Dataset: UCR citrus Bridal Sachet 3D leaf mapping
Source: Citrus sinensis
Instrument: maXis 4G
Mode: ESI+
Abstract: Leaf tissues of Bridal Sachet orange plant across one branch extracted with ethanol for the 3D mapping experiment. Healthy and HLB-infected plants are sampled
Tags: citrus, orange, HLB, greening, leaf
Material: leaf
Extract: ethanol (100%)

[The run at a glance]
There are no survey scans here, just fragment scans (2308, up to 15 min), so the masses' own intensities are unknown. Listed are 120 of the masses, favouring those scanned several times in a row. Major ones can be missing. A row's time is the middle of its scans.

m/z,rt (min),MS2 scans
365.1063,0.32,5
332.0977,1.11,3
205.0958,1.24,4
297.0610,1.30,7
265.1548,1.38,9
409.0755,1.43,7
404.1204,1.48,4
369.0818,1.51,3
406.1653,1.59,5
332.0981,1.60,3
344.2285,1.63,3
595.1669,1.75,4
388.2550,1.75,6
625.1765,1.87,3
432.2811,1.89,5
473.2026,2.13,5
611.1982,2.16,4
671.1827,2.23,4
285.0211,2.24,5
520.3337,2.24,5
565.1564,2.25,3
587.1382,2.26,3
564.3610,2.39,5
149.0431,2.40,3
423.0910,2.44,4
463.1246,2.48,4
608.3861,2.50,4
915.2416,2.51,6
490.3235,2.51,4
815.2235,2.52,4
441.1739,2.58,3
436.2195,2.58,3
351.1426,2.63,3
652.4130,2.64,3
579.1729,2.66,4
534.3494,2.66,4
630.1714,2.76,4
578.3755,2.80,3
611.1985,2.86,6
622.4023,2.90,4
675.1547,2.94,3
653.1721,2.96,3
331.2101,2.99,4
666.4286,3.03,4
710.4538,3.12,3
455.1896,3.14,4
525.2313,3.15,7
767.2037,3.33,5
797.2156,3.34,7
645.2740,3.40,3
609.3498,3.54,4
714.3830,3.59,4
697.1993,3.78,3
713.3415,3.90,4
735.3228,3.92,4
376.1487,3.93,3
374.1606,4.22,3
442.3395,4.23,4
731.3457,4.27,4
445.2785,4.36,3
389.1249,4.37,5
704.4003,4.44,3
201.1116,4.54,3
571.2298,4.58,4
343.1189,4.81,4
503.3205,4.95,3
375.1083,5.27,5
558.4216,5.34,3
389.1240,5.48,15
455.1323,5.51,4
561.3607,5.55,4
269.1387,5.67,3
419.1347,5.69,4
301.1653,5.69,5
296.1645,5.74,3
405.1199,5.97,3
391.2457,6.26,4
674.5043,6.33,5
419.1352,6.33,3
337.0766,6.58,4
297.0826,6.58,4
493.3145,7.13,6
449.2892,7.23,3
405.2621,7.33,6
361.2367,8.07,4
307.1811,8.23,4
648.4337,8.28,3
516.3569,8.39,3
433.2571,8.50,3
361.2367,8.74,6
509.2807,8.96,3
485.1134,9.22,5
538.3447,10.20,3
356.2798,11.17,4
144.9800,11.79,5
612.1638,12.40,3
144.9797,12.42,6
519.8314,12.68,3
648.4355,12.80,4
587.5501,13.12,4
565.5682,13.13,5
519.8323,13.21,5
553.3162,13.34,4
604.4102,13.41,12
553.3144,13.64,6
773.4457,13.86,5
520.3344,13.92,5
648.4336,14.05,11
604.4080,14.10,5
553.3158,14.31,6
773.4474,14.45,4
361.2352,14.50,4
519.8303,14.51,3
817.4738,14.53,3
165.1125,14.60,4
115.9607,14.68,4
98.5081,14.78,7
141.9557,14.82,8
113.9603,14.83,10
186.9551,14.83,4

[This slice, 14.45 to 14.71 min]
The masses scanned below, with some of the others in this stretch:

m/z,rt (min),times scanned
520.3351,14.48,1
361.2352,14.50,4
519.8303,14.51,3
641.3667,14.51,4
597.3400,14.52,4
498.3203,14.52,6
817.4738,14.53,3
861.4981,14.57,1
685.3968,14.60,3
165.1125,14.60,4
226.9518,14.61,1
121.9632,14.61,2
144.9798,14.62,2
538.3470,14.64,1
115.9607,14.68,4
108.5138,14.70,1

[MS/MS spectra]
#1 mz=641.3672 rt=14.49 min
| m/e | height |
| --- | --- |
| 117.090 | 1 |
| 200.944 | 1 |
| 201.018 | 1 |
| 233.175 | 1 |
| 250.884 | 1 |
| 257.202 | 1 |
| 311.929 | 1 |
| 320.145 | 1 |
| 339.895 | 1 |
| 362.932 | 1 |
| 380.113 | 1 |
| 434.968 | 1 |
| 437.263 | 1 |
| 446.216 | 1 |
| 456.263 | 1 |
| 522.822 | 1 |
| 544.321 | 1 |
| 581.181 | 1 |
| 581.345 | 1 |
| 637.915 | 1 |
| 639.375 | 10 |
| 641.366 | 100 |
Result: The ion is C32H58KO10+. This ion alone may not settle the call.

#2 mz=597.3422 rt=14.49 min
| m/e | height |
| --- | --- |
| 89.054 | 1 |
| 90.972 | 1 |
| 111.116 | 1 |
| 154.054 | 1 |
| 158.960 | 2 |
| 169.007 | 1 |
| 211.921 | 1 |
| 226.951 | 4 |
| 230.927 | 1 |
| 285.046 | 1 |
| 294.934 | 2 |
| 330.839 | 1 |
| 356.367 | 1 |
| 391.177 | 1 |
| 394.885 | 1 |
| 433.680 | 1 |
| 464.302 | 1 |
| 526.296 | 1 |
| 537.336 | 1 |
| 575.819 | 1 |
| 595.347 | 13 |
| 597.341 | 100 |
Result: The ion is C30H54KO9+. This ion alone may not settle the call.

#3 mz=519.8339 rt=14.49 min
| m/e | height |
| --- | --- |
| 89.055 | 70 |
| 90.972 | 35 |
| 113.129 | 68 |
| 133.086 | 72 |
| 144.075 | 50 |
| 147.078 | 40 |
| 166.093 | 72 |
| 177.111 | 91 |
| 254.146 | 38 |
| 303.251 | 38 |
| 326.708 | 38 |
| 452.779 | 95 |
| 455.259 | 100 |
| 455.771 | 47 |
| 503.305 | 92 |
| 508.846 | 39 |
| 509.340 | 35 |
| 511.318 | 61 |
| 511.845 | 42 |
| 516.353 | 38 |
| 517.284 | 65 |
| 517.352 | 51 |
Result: Low-mass fragments fit 144.075 C5H10N3O2+.

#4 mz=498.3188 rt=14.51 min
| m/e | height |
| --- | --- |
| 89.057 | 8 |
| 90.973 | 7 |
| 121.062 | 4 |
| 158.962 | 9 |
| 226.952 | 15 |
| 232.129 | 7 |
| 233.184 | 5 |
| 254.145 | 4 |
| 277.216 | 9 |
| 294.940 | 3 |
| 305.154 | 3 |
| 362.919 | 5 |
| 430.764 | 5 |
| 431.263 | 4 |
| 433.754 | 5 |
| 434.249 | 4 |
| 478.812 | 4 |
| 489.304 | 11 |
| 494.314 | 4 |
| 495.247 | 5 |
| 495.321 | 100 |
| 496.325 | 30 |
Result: Ion formula probably C23H49NO8P+. This spectrum alone may not be enough to confirm it. Some main peaks are unassigned, so the spectrum may be mixed.

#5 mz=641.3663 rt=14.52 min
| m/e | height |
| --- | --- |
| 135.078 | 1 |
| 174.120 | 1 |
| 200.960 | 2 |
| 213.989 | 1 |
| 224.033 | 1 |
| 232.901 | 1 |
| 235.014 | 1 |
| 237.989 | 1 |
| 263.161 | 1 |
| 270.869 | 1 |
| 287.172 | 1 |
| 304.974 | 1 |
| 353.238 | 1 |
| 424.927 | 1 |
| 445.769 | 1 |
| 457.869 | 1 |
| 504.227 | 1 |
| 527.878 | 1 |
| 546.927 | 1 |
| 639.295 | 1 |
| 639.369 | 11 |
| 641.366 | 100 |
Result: The ion is C32H58KO10+. This ion alone may not settle the call.

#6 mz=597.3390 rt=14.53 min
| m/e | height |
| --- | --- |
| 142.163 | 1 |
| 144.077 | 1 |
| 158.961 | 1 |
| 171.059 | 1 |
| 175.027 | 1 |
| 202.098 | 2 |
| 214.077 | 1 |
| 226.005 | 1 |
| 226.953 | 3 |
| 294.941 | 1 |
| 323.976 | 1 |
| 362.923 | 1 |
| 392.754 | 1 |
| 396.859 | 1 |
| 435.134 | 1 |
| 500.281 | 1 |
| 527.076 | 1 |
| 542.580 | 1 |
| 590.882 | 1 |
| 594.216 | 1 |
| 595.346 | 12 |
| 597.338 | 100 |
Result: The ion is C30H54KO9+. This ion alone may not settle the call.

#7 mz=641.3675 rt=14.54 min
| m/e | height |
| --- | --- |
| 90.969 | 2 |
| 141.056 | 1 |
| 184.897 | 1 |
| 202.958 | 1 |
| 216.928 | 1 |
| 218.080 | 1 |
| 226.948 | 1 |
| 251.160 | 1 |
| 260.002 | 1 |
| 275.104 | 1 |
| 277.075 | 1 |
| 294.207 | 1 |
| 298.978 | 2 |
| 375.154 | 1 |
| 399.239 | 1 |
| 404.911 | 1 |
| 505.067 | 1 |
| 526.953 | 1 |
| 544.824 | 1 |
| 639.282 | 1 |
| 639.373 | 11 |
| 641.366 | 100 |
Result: The ion is C32H58KO10+. This ion alone may not settle the call.

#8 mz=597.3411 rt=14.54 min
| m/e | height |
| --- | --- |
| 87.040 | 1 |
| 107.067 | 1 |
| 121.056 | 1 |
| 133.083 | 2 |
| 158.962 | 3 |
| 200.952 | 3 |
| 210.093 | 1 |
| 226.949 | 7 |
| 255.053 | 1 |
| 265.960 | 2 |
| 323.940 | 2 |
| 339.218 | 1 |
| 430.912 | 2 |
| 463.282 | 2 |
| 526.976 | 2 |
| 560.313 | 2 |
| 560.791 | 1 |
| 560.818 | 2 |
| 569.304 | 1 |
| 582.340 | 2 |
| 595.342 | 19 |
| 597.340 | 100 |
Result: The ion is C30H54KO9+. This ion alone may not settle the call.

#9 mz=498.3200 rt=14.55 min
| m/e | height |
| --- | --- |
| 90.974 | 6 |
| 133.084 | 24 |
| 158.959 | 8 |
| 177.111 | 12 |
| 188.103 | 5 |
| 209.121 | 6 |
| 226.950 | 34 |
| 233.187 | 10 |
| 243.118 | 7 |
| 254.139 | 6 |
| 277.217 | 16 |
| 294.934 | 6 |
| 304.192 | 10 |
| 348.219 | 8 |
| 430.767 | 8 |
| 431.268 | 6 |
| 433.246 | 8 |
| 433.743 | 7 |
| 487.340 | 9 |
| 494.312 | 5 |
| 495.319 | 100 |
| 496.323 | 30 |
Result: Ion formula probably C23H49NO8P+. This spectrum alone may not be enough to confirm it. Some main peaks are unassigned, so the spectrum may be mixed.

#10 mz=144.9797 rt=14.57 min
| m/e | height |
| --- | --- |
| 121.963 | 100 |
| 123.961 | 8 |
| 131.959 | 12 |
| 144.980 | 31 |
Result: Likely inorganic or metal-containing ion. This scan alone may not settle the call.

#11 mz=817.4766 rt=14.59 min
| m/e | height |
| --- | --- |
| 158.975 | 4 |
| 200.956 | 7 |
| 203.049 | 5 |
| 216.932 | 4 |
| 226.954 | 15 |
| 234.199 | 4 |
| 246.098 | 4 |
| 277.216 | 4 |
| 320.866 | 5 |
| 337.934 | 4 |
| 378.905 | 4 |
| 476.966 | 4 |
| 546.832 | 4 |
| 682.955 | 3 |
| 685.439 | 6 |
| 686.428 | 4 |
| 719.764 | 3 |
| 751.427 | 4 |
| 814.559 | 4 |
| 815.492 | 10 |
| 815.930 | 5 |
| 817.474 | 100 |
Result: Ion formula probably C40H74KO14+. This ion alone may not settle the call.

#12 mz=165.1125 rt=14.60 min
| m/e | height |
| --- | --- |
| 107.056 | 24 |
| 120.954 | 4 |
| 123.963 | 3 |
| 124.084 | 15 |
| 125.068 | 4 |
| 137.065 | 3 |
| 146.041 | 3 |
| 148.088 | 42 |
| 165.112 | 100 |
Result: The ion is C8H13N4+. This scan alone may not settle the call.

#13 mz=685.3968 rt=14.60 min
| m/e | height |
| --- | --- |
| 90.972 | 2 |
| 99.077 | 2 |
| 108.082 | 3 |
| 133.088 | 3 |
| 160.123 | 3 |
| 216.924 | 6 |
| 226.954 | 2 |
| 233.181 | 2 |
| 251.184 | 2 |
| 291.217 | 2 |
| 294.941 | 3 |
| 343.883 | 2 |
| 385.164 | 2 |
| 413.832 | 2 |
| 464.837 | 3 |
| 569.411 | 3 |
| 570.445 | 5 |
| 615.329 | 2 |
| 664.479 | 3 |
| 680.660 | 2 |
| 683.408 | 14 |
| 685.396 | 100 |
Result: The ion is C34H62KO11+. This ion alone may not settle the call.

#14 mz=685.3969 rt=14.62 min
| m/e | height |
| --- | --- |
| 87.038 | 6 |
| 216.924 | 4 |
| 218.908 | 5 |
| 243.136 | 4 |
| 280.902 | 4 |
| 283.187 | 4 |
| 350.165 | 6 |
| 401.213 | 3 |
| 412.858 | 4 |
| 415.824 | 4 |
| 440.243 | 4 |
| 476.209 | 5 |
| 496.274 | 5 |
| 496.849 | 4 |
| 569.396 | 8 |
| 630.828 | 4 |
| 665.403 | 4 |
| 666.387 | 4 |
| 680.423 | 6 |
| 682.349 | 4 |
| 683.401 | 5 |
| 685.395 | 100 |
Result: Ion formula probably C34H62KO11+. This ion alone may not settle the call.

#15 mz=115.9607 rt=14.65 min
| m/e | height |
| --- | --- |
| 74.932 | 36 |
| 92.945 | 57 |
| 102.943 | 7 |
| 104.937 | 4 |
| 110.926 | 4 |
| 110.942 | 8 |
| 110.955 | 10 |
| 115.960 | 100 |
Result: Likely inorganic or metal-containing ion.

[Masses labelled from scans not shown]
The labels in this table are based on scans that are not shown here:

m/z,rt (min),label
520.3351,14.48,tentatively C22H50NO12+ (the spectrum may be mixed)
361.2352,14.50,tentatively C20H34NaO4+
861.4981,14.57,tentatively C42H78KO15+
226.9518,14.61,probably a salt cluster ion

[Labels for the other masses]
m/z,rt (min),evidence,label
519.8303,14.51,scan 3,not assigned
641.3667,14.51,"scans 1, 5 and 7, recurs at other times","probably C32H58KO10+ (perhaps background, or a peak's tail)"
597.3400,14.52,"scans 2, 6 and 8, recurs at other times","probably C30H54KO9+ (perhaps background, or a peak's tail)"
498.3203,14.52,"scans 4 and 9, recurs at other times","tentatively C23H49NO8P+ (the spectrum may be mixed) (perhaps background, or a peak's tail)"
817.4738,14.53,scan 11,tentatively C40H74KO14+
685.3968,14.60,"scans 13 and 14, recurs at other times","probably C34H62KO11+ (perhaps background, or a peak's tail)"
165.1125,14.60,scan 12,probably C8H13N4+
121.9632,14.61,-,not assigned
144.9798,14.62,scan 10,probably an inorganic or metal-containing ion
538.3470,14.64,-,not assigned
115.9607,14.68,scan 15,probably an inorganic or metal-containing ion
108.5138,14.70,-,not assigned